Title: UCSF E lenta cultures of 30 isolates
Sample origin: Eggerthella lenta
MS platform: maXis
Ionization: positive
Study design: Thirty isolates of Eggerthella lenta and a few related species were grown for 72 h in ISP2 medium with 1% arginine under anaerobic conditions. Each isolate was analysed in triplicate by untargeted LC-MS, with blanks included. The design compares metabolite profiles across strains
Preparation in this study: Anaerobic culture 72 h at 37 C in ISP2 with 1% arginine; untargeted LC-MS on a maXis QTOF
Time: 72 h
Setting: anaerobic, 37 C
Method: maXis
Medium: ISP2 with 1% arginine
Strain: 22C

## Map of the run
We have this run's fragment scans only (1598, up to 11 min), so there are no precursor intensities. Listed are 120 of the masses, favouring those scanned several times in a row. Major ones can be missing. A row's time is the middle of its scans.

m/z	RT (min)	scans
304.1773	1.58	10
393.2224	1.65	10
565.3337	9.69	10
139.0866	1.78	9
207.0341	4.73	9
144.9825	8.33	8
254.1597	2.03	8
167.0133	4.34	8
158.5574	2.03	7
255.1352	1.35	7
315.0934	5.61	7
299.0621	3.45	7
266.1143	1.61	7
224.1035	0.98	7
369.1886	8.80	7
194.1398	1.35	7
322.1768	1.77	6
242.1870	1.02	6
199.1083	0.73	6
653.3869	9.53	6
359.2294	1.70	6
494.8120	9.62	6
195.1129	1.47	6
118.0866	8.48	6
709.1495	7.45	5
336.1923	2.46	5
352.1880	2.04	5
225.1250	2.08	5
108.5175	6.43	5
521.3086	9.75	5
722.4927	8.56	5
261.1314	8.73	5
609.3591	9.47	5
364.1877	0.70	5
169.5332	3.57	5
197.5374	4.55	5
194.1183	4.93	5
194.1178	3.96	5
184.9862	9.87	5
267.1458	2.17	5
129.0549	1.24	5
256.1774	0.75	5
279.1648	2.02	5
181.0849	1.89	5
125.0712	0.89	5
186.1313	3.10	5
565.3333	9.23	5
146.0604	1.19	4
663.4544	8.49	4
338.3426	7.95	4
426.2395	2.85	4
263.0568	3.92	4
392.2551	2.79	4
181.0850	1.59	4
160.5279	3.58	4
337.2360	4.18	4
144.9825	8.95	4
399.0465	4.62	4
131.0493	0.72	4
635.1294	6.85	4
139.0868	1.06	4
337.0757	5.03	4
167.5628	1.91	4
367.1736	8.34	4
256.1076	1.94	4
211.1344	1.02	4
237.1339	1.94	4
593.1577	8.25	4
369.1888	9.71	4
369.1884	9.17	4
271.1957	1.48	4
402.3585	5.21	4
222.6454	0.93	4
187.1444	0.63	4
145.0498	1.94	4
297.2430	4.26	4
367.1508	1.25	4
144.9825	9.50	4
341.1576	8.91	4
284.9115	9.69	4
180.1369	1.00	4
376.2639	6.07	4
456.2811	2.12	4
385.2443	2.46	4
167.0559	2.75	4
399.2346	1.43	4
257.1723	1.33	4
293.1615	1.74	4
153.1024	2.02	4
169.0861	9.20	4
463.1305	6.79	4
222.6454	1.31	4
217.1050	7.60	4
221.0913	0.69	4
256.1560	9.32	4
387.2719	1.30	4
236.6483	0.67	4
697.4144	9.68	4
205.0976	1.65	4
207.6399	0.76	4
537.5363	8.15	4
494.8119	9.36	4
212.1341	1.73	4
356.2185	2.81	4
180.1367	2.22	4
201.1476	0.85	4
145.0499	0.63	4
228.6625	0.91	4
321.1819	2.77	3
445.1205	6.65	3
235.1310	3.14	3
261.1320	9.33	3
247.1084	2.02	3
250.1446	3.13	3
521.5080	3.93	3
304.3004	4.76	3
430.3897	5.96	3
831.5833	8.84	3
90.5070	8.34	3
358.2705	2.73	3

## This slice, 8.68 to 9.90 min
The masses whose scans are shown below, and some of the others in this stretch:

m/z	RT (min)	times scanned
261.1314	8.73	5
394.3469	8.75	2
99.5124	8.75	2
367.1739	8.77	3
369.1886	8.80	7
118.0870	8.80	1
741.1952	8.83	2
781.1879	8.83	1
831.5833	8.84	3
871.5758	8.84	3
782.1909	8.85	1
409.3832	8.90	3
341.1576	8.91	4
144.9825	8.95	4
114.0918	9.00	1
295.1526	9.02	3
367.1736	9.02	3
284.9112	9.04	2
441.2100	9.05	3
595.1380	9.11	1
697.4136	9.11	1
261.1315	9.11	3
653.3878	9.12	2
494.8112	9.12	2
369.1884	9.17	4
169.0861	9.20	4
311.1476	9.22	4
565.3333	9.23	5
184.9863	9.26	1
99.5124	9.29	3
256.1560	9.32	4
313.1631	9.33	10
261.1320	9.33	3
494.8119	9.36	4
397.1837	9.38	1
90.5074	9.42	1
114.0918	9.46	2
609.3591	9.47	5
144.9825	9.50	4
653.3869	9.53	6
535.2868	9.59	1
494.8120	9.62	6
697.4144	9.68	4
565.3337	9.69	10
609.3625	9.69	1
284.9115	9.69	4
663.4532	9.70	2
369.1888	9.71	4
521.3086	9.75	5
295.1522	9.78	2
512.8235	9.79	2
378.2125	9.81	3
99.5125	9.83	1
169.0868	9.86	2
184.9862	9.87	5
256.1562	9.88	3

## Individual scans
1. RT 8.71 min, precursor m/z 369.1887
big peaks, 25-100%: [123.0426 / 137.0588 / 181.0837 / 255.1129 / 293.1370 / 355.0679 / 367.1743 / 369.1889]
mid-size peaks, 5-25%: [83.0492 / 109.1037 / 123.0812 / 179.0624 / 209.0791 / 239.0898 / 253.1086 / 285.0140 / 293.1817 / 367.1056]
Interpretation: Fragments with one fitting formula: 123.0812 C8H11O+.

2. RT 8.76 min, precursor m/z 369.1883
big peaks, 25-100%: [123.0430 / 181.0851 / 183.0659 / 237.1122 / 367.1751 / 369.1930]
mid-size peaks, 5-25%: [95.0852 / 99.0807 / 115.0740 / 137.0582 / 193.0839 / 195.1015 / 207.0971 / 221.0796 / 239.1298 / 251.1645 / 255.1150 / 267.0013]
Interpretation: Fragments with one fitting formula: 95.0852 C7H11+.

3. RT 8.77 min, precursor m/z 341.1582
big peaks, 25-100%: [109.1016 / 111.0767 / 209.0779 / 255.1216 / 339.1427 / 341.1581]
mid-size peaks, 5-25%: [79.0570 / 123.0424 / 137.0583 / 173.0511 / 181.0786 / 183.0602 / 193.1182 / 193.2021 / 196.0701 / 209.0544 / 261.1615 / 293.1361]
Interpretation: Ion formula probably C15H26NaO7+. This spectrum alone may not be enough to confirm it.

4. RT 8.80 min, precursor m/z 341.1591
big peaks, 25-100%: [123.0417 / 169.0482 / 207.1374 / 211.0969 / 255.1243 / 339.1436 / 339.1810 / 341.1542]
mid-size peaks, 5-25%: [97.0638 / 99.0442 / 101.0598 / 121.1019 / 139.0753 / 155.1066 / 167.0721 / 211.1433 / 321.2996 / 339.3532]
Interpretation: Fragments with one fitting formula: 121.1019 C9H13+.

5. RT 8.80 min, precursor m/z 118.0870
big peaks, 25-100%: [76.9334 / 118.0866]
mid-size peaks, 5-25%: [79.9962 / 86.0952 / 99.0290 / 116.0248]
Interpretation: Ion formula probably C5H12NO2+.

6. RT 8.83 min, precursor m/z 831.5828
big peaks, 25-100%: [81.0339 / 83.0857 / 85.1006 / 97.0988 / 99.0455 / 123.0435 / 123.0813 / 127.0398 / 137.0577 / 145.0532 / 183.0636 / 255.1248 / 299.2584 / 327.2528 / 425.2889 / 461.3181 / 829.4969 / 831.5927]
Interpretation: Fragments with one fitting formula: 127.0398 C6H7O3+, 123.0813 C8H11O+, 85.1006 C6H13+, 83.0857 C6H11+, 81.0339 C5H5O+.

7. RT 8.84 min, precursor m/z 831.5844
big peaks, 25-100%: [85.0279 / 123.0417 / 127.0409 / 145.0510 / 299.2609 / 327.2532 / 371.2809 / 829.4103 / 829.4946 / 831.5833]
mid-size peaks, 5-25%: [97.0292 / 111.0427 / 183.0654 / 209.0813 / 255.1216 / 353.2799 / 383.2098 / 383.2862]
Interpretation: Fragments with one fitting formula: 97.0292 C5H5O2+, 85.0279 C4H5O2+.

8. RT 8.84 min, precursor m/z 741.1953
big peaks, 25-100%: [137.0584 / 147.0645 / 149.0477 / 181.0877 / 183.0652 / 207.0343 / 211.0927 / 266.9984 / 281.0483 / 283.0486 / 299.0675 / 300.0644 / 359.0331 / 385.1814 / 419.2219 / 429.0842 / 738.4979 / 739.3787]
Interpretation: Likely siloxane background ion. A better scan would help confirm this.

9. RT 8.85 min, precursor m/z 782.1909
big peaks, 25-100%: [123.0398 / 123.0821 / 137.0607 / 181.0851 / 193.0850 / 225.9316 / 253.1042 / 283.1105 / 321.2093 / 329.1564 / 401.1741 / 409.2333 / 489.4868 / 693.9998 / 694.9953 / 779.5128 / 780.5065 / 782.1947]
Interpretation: Fragments with one fitting formula: 137.0607 C8H9O2+.

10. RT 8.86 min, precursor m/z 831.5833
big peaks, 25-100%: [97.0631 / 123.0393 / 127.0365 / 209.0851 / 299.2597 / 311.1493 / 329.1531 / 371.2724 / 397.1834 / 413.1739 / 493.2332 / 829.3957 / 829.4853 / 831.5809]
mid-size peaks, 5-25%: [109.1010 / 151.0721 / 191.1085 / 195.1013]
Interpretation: Fragments with one fitting formula: 109.1010 C8H13+.

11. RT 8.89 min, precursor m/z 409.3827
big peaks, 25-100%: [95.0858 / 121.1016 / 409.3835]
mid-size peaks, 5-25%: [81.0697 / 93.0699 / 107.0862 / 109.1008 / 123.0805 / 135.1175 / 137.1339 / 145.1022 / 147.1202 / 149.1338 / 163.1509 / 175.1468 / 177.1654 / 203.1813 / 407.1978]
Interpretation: The ion is C30H49+. A better scan would help confirm this.

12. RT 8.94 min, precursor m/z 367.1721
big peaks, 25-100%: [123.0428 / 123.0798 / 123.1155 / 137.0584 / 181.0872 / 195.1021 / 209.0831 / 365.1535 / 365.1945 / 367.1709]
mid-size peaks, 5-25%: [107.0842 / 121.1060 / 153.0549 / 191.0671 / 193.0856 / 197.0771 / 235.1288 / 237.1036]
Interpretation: Ion formula probably C19H23N6S+. A better scan would help confirm this.

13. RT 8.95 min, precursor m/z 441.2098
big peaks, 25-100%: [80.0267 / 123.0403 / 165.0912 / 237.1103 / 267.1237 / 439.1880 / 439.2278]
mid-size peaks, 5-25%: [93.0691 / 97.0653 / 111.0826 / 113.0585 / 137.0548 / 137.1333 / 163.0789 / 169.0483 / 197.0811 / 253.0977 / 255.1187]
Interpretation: Fragments with one fitting formula: 137.1333 C10H17+, 97.0653 C6H9O+.

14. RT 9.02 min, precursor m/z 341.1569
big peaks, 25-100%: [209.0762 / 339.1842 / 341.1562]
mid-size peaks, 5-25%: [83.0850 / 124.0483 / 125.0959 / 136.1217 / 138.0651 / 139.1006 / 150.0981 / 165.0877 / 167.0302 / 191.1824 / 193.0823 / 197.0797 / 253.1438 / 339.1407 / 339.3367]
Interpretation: Ion formula probably C15H26NaO7+. This spectrum alone may not be enough to confirm it.

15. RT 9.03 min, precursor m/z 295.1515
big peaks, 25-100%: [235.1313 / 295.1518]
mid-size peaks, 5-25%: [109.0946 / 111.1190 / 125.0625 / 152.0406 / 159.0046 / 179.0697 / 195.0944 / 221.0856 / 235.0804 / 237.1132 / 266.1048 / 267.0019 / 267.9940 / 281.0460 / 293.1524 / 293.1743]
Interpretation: Ion formula probably C12H19N6O3+. This spectrum alone may not be enough to confirm it.

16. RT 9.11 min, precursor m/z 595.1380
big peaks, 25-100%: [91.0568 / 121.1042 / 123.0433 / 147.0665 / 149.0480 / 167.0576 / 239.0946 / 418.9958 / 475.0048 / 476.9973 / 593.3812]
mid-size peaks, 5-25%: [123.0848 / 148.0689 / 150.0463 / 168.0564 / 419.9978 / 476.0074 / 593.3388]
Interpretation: No annotation.

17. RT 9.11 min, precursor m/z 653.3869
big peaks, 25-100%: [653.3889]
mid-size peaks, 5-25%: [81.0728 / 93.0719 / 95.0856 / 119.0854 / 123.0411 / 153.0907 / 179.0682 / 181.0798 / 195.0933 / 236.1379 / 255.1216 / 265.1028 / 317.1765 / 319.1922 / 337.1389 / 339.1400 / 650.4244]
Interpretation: Fragments with one fitting formula: 119.0854 C9H11+, 95.0856 C7H11+.

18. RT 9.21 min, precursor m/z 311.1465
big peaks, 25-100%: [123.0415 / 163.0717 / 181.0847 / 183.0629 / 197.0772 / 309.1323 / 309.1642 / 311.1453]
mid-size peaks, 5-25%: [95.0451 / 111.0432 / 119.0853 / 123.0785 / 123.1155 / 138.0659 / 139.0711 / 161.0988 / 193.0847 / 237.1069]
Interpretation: Ion formula probably C14H24NaO6+. A better scan would help confirm this.

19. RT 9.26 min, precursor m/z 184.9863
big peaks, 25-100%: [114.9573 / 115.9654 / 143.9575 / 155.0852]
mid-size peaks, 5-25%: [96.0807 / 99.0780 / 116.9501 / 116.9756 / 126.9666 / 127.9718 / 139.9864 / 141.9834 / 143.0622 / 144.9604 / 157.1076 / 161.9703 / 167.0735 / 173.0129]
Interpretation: Likely inorganic or metal-containing ion.

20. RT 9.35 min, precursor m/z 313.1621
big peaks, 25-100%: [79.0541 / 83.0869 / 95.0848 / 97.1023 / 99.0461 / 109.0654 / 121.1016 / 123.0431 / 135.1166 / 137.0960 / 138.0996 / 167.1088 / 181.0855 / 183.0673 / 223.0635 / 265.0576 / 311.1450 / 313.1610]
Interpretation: Fragments with one fitting formula: 135.1166 C10H15+, 121.1016 C9H13+, 109.0654 C7H9O+, 97.1023 C7H13+, 79.0541 C6H7+.

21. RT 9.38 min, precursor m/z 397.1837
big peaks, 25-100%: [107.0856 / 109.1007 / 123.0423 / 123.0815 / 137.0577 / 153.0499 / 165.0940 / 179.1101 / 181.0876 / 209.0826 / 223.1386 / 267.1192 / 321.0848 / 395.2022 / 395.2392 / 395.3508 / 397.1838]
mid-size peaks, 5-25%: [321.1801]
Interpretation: Fragments with one fitting formula: 123.0815 C8H11O+, 109.1007 C8H13+, 107.0856 C8H11+.

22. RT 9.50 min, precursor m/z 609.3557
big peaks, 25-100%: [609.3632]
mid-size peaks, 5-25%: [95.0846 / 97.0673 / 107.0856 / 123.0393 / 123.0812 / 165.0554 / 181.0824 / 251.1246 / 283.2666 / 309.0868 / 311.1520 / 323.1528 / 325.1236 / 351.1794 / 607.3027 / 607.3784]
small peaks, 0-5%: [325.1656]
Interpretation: Fragments with one fitting formula: 123.0812 C8H11O+, 107.0856 C8H11+.

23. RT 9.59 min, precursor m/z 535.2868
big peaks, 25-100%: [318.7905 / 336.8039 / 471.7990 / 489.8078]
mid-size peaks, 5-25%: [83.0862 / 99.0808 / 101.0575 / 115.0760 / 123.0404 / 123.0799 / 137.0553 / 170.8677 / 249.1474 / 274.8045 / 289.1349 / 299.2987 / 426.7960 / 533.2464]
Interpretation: Fragments with one fitting formula: 115.0760 C6H11O2+, 83.0862 C6H11+.

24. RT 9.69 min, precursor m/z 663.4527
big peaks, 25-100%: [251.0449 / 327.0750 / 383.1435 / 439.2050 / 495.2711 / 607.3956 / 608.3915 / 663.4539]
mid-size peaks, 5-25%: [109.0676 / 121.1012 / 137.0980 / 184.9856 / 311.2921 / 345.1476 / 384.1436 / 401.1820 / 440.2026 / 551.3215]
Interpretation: Ion formula probably C42H64O4P+.

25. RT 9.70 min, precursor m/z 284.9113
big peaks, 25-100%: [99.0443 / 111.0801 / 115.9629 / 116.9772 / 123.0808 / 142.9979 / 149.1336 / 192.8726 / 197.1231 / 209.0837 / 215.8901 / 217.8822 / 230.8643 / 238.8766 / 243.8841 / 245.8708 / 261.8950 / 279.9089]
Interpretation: Unassigned.

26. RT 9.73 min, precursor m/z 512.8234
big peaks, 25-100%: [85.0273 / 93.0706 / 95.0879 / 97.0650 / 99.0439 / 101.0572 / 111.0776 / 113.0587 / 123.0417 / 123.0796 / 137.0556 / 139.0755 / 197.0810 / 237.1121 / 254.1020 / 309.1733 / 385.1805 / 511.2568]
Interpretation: Fragments with one fitting formula: 93.0706 C7H9+.

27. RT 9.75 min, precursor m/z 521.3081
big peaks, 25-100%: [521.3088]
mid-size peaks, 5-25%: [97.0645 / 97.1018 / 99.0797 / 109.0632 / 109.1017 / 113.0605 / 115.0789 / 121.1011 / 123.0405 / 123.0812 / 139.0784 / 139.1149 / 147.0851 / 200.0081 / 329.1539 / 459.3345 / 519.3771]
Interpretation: Fragments with one fitting formula: 123.0812 C8H11O+, 121.1011 C9H13+, 113.0605 C6H9O2+, 109.1017 C8H13+, 97.1018 C7H13+.

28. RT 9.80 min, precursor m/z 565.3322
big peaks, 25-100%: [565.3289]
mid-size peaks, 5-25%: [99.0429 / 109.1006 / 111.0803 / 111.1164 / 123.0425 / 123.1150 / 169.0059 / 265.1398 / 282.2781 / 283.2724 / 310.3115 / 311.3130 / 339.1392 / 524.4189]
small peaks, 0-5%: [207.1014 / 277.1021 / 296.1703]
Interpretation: Fragments with one fitting formula: 111.1164 C8H15+, 109.1006 C8H13+.

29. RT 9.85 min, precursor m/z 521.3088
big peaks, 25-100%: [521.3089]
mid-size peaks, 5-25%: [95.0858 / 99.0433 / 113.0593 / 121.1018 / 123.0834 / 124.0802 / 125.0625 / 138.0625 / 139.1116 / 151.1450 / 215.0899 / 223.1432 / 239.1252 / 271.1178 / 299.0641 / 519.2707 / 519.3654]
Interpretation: Fragments with one fitting formula: 121.1018 C9H13+, 95.0858 C7H11+.

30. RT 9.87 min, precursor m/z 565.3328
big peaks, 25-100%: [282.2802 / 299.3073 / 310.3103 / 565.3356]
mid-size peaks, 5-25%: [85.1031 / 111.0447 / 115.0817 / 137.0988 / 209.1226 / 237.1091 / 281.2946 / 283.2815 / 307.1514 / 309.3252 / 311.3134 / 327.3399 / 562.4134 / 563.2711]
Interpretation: Fragments with one fitting formula: 111.0447 C6H7O2+.

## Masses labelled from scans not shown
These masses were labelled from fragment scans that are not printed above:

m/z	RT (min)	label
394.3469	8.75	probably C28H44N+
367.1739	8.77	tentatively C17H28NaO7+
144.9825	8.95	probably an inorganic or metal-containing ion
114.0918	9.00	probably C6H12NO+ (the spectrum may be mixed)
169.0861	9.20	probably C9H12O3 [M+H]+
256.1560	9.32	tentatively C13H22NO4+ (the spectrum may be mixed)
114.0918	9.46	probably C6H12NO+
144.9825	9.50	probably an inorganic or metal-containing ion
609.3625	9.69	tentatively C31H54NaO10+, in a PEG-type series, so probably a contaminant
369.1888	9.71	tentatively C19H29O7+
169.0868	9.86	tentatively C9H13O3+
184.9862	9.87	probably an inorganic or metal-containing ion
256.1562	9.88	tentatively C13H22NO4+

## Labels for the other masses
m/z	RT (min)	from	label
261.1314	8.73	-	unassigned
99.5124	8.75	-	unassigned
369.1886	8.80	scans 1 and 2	unassigned
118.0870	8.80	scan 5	tentatively C5H12NO2+
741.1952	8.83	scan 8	probably a siloxane background ion
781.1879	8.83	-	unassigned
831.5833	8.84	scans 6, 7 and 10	unassigned
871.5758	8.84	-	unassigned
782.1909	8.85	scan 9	unassigned
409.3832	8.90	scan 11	probably C30H49+
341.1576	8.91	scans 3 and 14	tentatively C15H26NaO7+
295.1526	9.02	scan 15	tentatively C12H19N6O3+
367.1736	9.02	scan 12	tentatively C19H23N6S+
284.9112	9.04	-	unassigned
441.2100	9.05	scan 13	unassigned
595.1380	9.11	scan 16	unassigned
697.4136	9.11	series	likely an ethoxylated polymer, in a series with steps of C2H4O
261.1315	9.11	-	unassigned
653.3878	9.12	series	likely an ethoxylated polymer, in a series with steps of C2H4O
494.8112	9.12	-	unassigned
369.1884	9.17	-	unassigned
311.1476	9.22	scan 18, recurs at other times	tentatively C14H24NaO6+ (perhaps background, or a peak's tail)
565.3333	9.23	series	likely an ethoxylated polymer, in a series with steps of C2H4O
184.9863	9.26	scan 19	probably an inorganic or metal-containing ion
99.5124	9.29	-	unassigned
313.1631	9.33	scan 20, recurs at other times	unassigned (perhaps background, or a peak's tail)
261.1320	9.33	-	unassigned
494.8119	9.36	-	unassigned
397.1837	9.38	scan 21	unassigned
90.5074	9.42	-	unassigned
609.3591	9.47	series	likely an ethoxylated polymer, in a series with steps of C2H4O
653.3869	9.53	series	likely an ethoxylated polymer, in a series with steps of C2H4O
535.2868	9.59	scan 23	unassigned
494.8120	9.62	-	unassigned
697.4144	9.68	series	likely an ethoxylated polymer, in a series with steps of C2H4O
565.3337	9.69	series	likely an ethoxylated polymer, in a series with steps of C2H4O
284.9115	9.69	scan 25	unassigned
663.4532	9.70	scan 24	tentatively C42H64O4P+
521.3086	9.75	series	likely an ethoxylated polymer, in a series with steps of C2H4O
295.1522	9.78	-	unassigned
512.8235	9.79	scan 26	unassigned
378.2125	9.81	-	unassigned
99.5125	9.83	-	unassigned